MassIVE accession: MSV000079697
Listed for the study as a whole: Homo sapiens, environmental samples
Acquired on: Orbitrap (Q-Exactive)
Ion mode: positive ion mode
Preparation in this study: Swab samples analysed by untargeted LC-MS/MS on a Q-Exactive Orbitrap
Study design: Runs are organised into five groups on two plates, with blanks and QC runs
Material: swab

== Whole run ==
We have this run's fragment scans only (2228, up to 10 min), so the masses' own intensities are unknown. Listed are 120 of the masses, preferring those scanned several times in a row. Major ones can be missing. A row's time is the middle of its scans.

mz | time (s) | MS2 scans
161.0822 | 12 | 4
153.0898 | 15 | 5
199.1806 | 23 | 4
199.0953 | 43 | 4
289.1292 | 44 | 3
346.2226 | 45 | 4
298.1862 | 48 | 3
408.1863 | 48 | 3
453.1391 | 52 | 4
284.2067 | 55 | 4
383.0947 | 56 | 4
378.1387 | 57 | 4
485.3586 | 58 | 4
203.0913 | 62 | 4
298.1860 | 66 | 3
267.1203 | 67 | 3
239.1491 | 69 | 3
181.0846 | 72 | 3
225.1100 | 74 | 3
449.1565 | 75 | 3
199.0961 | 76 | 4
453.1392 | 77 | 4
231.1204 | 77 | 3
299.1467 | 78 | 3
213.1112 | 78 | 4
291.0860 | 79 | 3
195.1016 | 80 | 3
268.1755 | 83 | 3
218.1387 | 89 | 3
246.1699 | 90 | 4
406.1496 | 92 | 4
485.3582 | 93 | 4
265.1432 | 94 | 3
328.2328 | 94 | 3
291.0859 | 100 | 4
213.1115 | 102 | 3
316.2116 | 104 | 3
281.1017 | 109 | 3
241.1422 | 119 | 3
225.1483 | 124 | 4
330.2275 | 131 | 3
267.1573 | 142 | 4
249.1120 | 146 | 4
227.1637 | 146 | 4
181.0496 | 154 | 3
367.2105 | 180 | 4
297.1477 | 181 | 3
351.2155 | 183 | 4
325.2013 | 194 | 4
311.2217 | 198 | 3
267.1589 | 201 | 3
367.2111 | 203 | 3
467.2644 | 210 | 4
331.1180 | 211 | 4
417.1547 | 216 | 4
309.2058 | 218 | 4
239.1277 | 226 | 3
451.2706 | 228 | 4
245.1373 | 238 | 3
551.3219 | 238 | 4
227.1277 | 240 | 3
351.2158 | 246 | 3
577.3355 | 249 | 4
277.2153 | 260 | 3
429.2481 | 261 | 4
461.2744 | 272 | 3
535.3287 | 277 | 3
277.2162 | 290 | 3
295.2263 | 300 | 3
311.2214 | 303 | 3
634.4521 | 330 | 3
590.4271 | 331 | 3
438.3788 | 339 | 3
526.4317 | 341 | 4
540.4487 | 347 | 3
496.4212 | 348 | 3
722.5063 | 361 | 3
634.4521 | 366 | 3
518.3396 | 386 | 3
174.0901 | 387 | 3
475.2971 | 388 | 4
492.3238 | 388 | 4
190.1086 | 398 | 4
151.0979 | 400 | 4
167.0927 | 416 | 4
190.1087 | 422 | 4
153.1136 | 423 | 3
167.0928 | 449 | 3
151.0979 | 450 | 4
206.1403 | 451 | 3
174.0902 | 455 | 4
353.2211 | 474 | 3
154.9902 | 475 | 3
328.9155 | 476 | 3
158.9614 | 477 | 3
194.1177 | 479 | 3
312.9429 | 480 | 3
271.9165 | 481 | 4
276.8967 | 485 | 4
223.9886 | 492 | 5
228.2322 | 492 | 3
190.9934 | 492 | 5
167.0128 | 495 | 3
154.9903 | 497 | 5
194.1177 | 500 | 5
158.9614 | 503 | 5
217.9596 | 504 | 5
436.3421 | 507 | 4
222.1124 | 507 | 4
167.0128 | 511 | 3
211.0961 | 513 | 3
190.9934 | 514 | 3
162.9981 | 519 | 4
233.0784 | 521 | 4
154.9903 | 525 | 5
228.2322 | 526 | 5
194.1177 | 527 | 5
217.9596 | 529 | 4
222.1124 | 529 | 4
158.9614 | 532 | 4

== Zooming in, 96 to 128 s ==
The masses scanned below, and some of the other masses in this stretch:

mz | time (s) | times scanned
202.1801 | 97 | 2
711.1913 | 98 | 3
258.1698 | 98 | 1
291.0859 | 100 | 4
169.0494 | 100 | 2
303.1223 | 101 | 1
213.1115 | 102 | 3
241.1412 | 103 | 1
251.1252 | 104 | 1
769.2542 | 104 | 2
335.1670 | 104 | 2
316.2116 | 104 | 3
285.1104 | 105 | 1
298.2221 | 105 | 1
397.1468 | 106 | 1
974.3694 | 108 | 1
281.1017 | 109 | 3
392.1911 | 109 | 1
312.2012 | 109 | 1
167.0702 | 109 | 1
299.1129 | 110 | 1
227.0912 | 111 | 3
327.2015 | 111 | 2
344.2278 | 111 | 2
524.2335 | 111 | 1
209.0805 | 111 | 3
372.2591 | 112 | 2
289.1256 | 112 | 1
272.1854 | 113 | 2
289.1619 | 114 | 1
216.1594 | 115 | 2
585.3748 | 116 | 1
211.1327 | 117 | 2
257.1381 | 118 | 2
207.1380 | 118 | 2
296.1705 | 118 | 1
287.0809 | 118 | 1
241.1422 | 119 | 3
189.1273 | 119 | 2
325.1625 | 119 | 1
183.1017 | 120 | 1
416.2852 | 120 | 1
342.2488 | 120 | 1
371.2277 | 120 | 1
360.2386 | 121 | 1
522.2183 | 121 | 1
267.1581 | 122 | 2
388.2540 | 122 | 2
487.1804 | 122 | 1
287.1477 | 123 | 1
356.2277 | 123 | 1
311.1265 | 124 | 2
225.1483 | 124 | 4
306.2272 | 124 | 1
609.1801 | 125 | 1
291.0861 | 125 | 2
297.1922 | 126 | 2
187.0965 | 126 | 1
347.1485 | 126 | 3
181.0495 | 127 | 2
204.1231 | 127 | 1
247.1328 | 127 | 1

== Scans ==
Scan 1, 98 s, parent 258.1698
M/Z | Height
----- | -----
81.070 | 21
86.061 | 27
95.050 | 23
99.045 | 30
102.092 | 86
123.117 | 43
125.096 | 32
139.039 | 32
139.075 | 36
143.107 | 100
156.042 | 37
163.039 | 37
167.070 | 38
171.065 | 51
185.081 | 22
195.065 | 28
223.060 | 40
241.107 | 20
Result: Composition C13H24NO4+; not identified further. Estimated probability 0.93.
Assigned peaks: 185.081 C9H13O4+; 171.065 C8H11O4+; 156.042 C7H8O4+•; 143.107 C8H15O2+; 139.075 C8H11O2+; 139.039 C7H7O3+; 123.117 C9H15+; 99.045 C5H7O2+; 95.050 C6H7O+; 81.070 C6H9+

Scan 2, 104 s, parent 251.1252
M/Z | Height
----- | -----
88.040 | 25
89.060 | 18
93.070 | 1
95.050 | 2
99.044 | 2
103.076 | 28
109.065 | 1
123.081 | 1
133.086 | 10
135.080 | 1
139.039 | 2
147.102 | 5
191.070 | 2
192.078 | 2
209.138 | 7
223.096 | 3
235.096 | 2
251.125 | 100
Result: C12H20NaO4+; most likely C12H20O4 as [M+Na]+. No structure assigned. A better scan would help confirm this. Estimated probability 0.76.
Assigned peaks: 251.125 C12H20NaO4+ (precursor); 147.102 C7H15O3+; 139.039 C7H7O3+; 133.086 C6H13O3+; 109.065 C7H9O+; 103.076 C5H11O2+; 99.044 C5H7O2+; 95.050 C6H7O+; 93.070 C7H9+; 89.060 C4H9O2+

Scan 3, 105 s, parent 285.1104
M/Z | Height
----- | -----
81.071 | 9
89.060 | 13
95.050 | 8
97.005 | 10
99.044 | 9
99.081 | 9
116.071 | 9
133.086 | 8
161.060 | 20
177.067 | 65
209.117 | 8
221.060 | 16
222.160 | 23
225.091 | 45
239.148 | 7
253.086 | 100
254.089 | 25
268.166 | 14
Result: Neutral losses: CH4O to 253.086. Low-mass fragments fit 116.071 C5H10NO2+, 99.081 C6H11O+, 99.044 C5H7O2+, 95.050 C6H7O+, 89.060 C4H9O2+, 81.071 C6H9+. Formula: undetermined. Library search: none.

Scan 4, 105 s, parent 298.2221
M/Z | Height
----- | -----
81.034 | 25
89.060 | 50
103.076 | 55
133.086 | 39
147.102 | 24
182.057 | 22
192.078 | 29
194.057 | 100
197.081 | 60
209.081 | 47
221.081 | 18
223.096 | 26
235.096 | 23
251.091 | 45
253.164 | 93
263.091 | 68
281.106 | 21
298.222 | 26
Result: Ion formula probably C13H32NO6+. A better scan would help confirm this. Much of the strong signal is not assigned to this ion.

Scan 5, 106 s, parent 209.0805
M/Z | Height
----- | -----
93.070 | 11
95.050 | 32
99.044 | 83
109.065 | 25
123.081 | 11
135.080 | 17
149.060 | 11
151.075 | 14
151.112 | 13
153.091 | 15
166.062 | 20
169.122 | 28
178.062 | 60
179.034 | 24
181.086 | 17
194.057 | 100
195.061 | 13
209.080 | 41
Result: C11H13O4+; most likely C11H12O4 as [M+H]+. No structure assigned. Estimated probability 0.82.
Ranked candidates for C11H12O4 [M+H]+: 4,6,7-trimethoxy-1-benzofuran, COc1cc(OC)c2ccoc2c1OC (0.21); 4,5,7-trimethoxy-2-benzofuran, COc1cc(OC)c2cocc2c1OC (0.04); 4,5,6-trimethoxy-1-benzofuran, COc1cc2occc2c(OC)c1OC (0.04); something else (0.71)
Assigned peaks: 209.080 C11H13O4+ (precursor); 194.057 C10H10O4+•; 181.086 C10H13O3+; 179.034 C9H7O4+; 178.062 C10H10O3+•; 166.062 C9H10O3+•; 153.091 C9H13O2+; 151.075 C9H11O2+; 149.060 C9H9O2+; 109.065 C7H9O+; 99.044 C5H7O2+; 95.050 C6H7O+; 93.070 C7H9+

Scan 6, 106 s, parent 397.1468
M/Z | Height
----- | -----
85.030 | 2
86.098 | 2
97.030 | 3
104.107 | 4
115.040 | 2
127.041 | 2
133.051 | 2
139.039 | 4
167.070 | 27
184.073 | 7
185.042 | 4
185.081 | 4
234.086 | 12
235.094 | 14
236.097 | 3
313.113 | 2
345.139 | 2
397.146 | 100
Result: C17H26NaO9+; most likely C17H26O9 as [M+Na]+. No structure assigned. Estimated probability 0.77.
Ranked candidates for C17H26O9 [M+Na]+: Dihydrosyringin, COc1cc(CCCO)cc(OC)c1OC1OC(CO)C(O)C(O)C1O (0.25); something else (0.75)
Assigned peaks: 397.146 C17H26NaO9+ (precursor); 235.094 C11H16NaO4+; 234.086 C11H15NaO4+•; 185.081 C9H13O4+; 185.042 C6H10NaO5+; 167.070 C9H11O3+; 139.039 C7H7O3+

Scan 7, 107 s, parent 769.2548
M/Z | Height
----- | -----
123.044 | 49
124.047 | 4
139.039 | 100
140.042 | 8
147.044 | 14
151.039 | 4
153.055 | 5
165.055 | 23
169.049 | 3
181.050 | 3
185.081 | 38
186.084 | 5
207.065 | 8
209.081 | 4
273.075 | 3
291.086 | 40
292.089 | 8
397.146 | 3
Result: Ion formula probably C35H45O19+. Estimated probability 0.67.
Assigned peaks: 291.086 C15H15O6+; 207.065 C11H11O4+; 185.081 C9H13O4+; 165.055 C9H9O3+; 153.055 C8H9O3+; 147.044 C9H7O2+; 139.039 C7H7O3+; 123.044 C7H7O2+

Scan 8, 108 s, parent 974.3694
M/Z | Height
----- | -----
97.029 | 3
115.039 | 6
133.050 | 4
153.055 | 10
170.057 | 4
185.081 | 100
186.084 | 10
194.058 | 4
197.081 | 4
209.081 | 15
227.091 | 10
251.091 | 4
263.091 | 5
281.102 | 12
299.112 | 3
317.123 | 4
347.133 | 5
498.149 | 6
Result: Ion formula probably C40H64NO26+. Estimated probability 0.67.
Assigned peaks: 498.149 C36H20NO2+; 347.133 C15H23O9+; 317.123 C14H21O8+; 281.102 C14H17O6+; 263.091 C14H15O5+; 227.091 C11H15O5+; 209.081 C11H13O4+; 197.081 C10H13O4+; 185.081 C9H13O4+; 153.055 C8H9O3+; 133.050 C5H9O4+; 115.039 C5H7O3+

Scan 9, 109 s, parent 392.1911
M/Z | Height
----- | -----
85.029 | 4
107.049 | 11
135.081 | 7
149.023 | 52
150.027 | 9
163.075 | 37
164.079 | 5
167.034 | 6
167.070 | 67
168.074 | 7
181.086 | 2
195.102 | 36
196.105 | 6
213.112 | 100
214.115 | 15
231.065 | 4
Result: Comes out with scan 6, and the two masses fit one molecule, C17H26O9, as [M+Na]+ there and [M+NH4]+ here. [M+NH4]+ of C17H26O9; a weak lead is Dihydrosyringin, COc1cc(CCCO)cc(OC)c1OC1OC(CO)C(O)C(O)C1O or something close to it. Estimated probability 0.62. Likely class: Organooxygen compounds.
Assigned peaks: 213.112 C11H17O4+; 195.102 C11H15O3+; 167.070 C9H11O3+; 167.034 C8H7O4+; 163.075 C10H11O2+; 149.023 C8H5O3+; 107.049 C7H7O+

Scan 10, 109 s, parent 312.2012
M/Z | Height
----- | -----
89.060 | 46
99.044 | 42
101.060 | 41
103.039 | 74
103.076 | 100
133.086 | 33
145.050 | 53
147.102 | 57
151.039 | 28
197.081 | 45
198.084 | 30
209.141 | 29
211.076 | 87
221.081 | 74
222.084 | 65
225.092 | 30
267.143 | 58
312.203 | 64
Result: Ion formula probably C13H30NO7+. A better scan would help confirm this.

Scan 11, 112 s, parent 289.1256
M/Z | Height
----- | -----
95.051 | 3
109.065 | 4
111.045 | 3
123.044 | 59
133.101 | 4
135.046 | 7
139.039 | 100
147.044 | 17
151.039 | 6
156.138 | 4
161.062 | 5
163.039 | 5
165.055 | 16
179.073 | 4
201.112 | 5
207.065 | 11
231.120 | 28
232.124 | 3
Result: Low-mass fragments fit 123.044 C7H7O2+. Tentative formulas, best first: C11H22NaO7+, score 0.17. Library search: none.

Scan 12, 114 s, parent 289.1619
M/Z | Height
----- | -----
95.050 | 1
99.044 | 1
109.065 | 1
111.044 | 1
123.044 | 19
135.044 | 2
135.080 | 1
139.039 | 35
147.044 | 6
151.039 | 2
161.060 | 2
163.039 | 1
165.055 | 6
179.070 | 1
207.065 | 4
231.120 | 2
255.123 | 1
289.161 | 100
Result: Composition C12H26NaO6+; not identified further. This ion alone may not settle the call.

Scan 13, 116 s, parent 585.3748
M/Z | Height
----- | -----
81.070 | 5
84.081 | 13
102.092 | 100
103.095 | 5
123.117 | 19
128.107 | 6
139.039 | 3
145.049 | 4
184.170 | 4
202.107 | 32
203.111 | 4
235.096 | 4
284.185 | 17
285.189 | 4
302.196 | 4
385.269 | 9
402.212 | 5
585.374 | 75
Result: Ion formula probably C30H53N2O9+. Estimated probability 0.69.
Ranked candidates for C30H52N2O9 [M+H]+: CC1(C)CC(OC(=O)CCC(=O)OC2CC(C)(C)N(CCOC(=O)CCC(=O)O)C(C)(C)C2)CC(C)(C)N1CCO (in silico) (0.10); something else (0.90)
Assigned peaks: 585.374 C30H53N2O9+ (precursor); 402.212 C19H32NO8+; 385.269 C20H37N2O5+; 284.185 C15H26NO4+; 235.096 C13H15O4+; 202.107 C9H16NO4+; 184.170 C11H22NO+; 145.049 C6H9O4+; 128.107 C7H14NO+; 123.117 C9H15+; 102.092 C5H12NO+; 84.081 C5H10N+; 81.070 C6H9+

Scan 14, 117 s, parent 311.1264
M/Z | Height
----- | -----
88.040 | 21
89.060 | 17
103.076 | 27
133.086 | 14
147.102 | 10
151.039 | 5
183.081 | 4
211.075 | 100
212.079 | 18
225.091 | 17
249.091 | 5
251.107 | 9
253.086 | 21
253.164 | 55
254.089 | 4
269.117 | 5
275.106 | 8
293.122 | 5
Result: Ion formula probably C19H19O4+. This spectrum alone may not be enough to confirm it. Estimated probability 0.55.
Assigned peaks: 275.106 C19H15O2+; 269.117 C17H17O3+; 253.086 C16H13O3+; 251.107 C17H15O2+; 249.091 C17H13O2+; 225.091 C15H13O2+; 211.075 C14H11O2+; 183.081 C13H11O+; 151.039 C8H7O3+; 103.076 C5H11O2+

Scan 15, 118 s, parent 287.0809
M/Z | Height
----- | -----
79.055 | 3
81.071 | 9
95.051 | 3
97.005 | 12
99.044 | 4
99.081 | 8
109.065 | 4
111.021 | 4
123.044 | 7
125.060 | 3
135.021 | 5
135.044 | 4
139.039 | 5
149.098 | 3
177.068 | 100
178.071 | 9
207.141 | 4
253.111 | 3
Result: [M+H]+ of C9H20O6P2; a weak lead is CCC1(COP(C)(=O)OC)COP(C)(=O)OC1 or something close to it. Estimated probability 0.51.
Ranked candidates for C9H20O6P2 [M+H]+: CCC1(COP(C)(=O)OC)COP(C)(=O)OC1 (0.38); COP1(=O)OC(C)(P(=O)(OC)OC)CC1(C)C (0.06); something else (0.56)
Assigned peaks: 177.068 C7H14O3P+; 139.039 C7H7O3+; 135.044 C8H7O2+; 135.021 C4H8O3P+; 123.044 C7H7O2+; 111.021 C2H8O3P+; 99.081 C6H11O+; 97.005 CH6O3P+; 81.071 C6H9+

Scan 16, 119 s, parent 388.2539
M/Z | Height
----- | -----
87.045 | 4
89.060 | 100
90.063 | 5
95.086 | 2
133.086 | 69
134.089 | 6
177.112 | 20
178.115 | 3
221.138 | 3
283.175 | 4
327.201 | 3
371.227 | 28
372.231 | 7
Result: Likely Octaethylene glycol, OCCOCCOCCOCCOCCOCCOCCOCCO (C16H34O9, [M+NH4]+). Estimated probability 0.90. Likely class: Organooxygen compounds.
Ranked candidates for C16H34O9 [M+NH4]+: Octaethylene glycol, OCCOCCOCCOCCOCCOCCOCCOCCO (0.90); something else (0.10)
Assigned peaks: 371.227 C16H35O9+; 177.112 C8H17O4+ (*CCOCCOCCOCCO); 133.086 C6H13O3+ (*CCOCCOCCO); 89.060 C4H9O2+ (*CCOCCO)

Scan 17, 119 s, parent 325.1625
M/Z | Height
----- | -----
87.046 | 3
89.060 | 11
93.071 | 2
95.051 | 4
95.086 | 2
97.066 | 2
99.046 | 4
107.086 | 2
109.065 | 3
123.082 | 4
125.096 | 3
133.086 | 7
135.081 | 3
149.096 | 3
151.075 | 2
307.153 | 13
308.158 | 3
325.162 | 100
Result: Ion formula probably C15H26NaO6+. Estimated probability 0.56.
Assigned peaks: 325.162 C15H26NaO6+ (precursor); 307.153 C15H24NaO5+; 151.075 C9H11O2+; 133.086 C6H13O3+; 109.065 C7H9O+; 107.086 C8H11+; 97.066 C6H9O+; 95.086 C7H11+; 89.060 C4H9O2+

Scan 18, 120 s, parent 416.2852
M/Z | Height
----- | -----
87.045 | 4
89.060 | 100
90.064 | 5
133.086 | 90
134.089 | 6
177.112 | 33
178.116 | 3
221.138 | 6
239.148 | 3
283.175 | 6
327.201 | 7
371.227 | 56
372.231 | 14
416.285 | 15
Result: C18H42NO9+; most likely C18H38O9 as [M+NH4]+. No structure assigned. Estimated probability 0.84. Likely class: Organooxygen compounds.
Ranked candidates for C18H38O9 [M+NH4]+: 3,6,9,12,15,18,21,24-octaoxahexacosan-1-ol, CCOCCOCCOCCOCCOCCOCCOCCOCCO (0.41); something else (0.59)
Assigned peaks: 416.285 C18H42NO9+ (precursor); 371.227 C16H35O9+; 327.201 C14H31O8+; 283.175 C12H27O7+; 221.138 C10H21O5+; 177.112 C8H17O4+; 133.086 C6H13O3+; 89.060 C4H9O2+; 87.045 C4H7O2+

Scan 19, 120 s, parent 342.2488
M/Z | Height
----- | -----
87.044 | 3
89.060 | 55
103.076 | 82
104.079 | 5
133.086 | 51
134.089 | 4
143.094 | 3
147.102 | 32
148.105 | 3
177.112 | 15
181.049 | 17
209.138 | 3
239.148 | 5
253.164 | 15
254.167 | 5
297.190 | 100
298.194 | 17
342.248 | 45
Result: C15H36NO7+; most likely C15H32O7 as [M+NH4]+. No structure assigned. A better scan would help confirm this. Estimated probability 0.74.
Assigned peaks: 342.248 C15H36NO7+ (precursor); 297.190 C13H29O7+; 253.164 C11H25O6+; 239.148 C10H23O6+; 177.112 C8H17O4+; 147.102 C7H15O3+; 133.086 C6H13O3+; 103.076 C5H11O2+; 89.060 C4H9O2+

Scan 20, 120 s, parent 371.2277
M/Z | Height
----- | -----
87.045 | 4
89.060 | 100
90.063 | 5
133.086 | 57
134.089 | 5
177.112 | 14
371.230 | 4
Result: Comes out with scan 16, and the two masses fit one molecule, C16H34O9, as [M+NH4]+ there and [M+H]+ here. Best structure, with high confidence: Octaethylene glycol, OCCOCCOCCOCCOCCOCCOCCOCCO (C16H34O9, [M+H]+). Estimated probability 0.92.
Ranked candidates for C16H34O9 [M+H]+: Octaethylene glycol, OCCOCCOCCOCCOCCOCCOCCOCCO (0.92); something else (0.08)
Assigned peaks: 371.230 C16H35O9+ (precursor); 177.112 C8H17O4+ (*CCOCCOCCOCCO); 133.086 C6H13O3+ (*CCOCCOCCO); 89.060 C4H9O2+ (*CCOCCO)

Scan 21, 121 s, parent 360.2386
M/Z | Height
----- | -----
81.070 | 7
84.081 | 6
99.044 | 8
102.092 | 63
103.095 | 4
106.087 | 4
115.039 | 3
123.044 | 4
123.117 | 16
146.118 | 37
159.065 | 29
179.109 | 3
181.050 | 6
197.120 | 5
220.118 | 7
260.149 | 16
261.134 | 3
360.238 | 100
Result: C18H34NO6+; most likely C18H33NO6 as [M+H]+. No structure assigned. A better scan would help confirm this. Estimated probability 0.87.
Ranked candidates for C18H33NO6 [M+H]+: COC(=O)CCC(=O)OCCOCCN1C(C)(C)CC(O)CC1(C)C (in silico) (0.10); COC(=O)CCC(=O)OC1CC(C)(C)N(OCC(C)(C)O)C(C)(C)C1 (0.06); something else (0.84)
Assigned peaks: 360.238 C18H34NO6+ (precursor); 261.134 C12H21O6+; 260.149 C12H22NO5+; 220.118 C9H18NO5+; 181.050 C9H9O4+; 159.065 C7H11O4+; 146.118 C7H16NO2+; 123.117 C9H15+; 123.044 C7H7O2+; 115.039 C5H7O3+; 106.087 C4H12NO2+; 102.092 C5H12NO+; 99.044 C5H7O2+; 84.081 C5H10N+; 81.070 C6H9+

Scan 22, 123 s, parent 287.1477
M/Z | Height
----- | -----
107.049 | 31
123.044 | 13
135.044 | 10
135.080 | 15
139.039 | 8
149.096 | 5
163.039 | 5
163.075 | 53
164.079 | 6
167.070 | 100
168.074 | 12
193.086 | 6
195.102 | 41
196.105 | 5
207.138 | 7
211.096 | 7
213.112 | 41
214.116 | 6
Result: C14H23O6+; most likely C14H22O6 as [M+H]+. No structure assigned. Estimated probability 0.88.
Ranked candidates for C14H22O6 [M+H]+: COc1cc(CCCO)cc(OC)c1OC(CO)CO (0.14); something else (0.86)
Assigned peaks: 213.112 C11H17O4+; 211.096 C11H15O4+; 207.138 C13H19O2+; 195.102 C11H15O3+; 193.086 C11H13O3+; 167.070 C9H11O3+; 139.039 C7H7O3+; 135.044 C8H7O2+; 123.044 C7H7O2+; 107.049 C7H7O+

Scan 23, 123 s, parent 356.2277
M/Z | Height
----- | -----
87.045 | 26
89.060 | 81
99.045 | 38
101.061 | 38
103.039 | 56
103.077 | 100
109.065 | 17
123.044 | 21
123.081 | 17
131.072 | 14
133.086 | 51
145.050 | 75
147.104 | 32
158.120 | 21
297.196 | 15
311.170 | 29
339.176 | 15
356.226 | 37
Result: Ion formula probably C15H34NO8+. A better scan would help confirm this. Estimated probability 0.81.
Assigned peaks: 356.226 C15H34NO8+ (precursor); 311.170 C13H27O8+; 145.050 C6H9O4+; 133.086 C6H13O3+; 123.044 C7H7O2+; 109.065 C7H9O+; 103.039 C4H7O3+; 99.045 C5H7O2+; 89.060 C4H9O2+; 87.045 C4H7O2+

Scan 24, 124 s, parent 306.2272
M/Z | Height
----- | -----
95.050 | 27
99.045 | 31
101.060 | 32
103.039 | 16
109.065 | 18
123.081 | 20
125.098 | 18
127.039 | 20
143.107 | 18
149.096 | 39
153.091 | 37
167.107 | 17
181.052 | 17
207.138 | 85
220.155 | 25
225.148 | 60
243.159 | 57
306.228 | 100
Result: Ion formula probably C15H32NO5+. A better scan would help confirm this. Estimated probability 0.79.
Assigned peaks: 306.228 C15H32NO5+ (precursor); 243.159 C13H23O4+; 225.148 C13H21O3+; 220.155 C10H22NO4+; 207.138 C13H19O2+; 167.107 C10H15O2+; 153.091 C9H13O2+; 143.107 C8H15O2+; 127.039 C6H7O3+; 109.065 C7H9O+; 103.039 C4H7O3+; 101.060 C5H9O2+; 99.045 C5H7O2+; 95.050 C6H7O+

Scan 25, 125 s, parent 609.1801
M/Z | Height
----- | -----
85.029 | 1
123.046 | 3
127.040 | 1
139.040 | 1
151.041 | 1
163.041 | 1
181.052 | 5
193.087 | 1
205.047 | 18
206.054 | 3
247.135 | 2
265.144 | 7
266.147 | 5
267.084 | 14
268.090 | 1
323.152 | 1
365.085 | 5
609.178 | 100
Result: C26H34NaO15+; most likely C26H34O15 as [M+Na]+. No structure assigned. A better scan would help confirm this. Estimated probability 0.88.
Ranked candidates for C26H34O15 [M+Na]+: COc1cc(C(=O)OCC2OC(OC(CO)C(O)c3cc(OC)c(O)c(OC)c3)C(O)C(O)C2O)cc(OC)c1O (0.18); COc1cc(C(=O)OCC2OC(Oc3c(OC)cc(C(O)C(O)CO)cc3OC)C(O)C(O)C2O)cc(OC)c1O (in silico) (0.12); something else (0.70)
Assigned peaks: 609.178 C26H34NaO15+ (precursor); 365.085 C15H18NaO9+; 267.084 C11H16NaO6+; 265.144 C15H21O4+; 205.047 C9H10NaO4+; 85.029 C4H5O2+

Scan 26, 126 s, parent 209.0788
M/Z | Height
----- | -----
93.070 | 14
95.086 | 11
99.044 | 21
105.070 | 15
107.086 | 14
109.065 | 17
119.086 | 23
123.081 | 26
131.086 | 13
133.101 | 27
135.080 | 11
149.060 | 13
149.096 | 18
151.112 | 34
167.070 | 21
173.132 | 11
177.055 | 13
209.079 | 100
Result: Low-mass fragments fit 109.065 C7H9O+, 107.086 C8H11+, 99.044 C5H7O2+, 95.086 C7H11+, 93.070 C7H9+. Formula: undetermined. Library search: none.

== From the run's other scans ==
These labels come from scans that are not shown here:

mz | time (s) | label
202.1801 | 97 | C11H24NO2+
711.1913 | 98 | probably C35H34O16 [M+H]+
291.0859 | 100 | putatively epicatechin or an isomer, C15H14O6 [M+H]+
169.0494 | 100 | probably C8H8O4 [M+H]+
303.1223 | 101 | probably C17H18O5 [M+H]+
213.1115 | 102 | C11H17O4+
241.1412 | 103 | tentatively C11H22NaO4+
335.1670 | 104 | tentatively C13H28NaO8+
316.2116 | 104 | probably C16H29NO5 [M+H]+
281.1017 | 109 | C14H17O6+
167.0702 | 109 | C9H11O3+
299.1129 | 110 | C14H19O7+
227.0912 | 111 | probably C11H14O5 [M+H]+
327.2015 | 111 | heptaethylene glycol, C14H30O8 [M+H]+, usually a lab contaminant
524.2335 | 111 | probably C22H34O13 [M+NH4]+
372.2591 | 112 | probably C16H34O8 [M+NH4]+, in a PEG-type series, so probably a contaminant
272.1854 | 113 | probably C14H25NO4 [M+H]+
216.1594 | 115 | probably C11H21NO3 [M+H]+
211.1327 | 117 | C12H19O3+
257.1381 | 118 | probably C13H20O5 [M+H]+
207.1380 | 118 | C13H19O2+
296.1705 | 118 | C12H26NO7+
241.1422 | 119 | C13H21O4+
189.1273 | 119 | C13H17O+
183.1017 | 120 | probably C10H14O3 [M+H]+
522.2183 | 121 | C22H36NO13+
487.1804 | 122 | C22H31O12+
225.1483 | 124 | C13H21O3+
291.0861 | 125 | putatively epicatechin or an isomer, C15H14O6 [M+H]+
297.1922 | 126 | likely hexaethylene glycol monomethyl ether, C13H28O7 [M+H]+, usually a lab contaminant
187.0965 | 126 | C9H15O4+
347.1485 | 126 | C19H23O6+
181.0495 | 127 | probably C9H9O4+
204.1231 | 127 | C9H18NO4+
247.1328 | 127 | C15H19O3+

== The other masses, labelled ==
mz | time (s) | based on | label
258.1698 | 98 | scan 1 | C13H24NO4+
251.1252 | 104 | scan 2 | probably C12H20O4 [M+Na]+
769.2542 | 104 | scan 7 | tentatively C35H45O19+
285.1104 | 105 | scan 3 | no label
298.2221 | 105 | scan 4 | tentatively C13H32NO6+ (the spectrum may be mixed), in a PEG-type series, so probably a contaminant
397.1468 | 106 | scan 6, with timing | probably [M+Na]+ of the molecule that gives 392.1911 (tentatively Dihydrosyringin or an isomer)
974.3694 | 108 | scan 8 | tentatively C40H64NO26+
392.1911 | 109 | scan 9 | tentatively Dihydrosyringin or an isomer, C17H26O9 [M+NH4]+
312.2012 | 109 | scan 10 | tentatively C13H30NO7+
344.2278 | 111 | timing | probably [M+NH4]+ of the molecule that gives 327.2015 (heptaethylene glycol), usually a lab contaminant
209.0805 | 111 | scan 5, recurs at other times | probably C11H12O4 [M+H]+ (perhaps background, or a peak's tail)
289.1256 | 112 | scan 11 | no label
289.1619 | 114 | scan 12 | probably C12H26NaO6+
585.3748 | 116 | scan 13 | tentatively C30H53N2O9+
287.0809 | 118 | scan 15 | tentatively CCC1(COP(C)(=O)OC)COP(C)(=O)OC1 or an isomer, C9H20O6P2 [M+H]+, usually a lab contaminant
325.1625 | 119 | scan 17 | tentatively C15H26NaO6+
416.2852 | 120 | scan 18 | probably C18H38O9 [M+NH4]+, in a PEG-type series, so probably a contaminant
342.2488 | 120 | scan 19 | probably C15H32O7 [M+NH4]+, in a PEG-type series, so probably a contaminant
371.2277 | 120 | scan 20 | Octaethylene glycol, C16H34O9 [M+H]+, usually a lab contaminant
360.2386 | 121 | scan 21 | probably C18H33NO6 [M+H]+
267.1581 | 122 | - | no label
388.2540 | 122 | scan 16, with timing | probably [M+NH4]+ of the molecule that gives 371.2277 (Octaethylene glycol), usually a lab contaminant
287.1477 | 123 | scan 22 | probably C14H22O6 [M+H]+
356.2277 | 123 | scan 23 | tentatively C15H34NO8+
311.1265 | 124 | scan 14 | tentatively C19H19O4+
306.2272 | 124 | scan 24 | tentatively C15H32NO5+
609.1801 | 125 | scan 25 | probably C26H34O15 [M+Na]+

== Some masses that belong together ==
- At 109 s, 2 masses probably come from one molecule, tentatively Dihydrosyringin or an isomer (C17H26O9): 392.1911 [M+NH4]+ and 397.1468 [M+Na]+.
- At 111 s, 2 masses probably come from one molecule, heptaethylene glycol (C14H30O8), usually a lab contaminant: 327.2015 [M+H]+ and 344.2278 [M+NH4]+.
- At 120 s, 2 masses probably come from one molecule, Octaethylene glycol (C16H34O9), usually a lab contaminant: 371.2277 [M+H]+ and 388.2540 [M+NH4]+.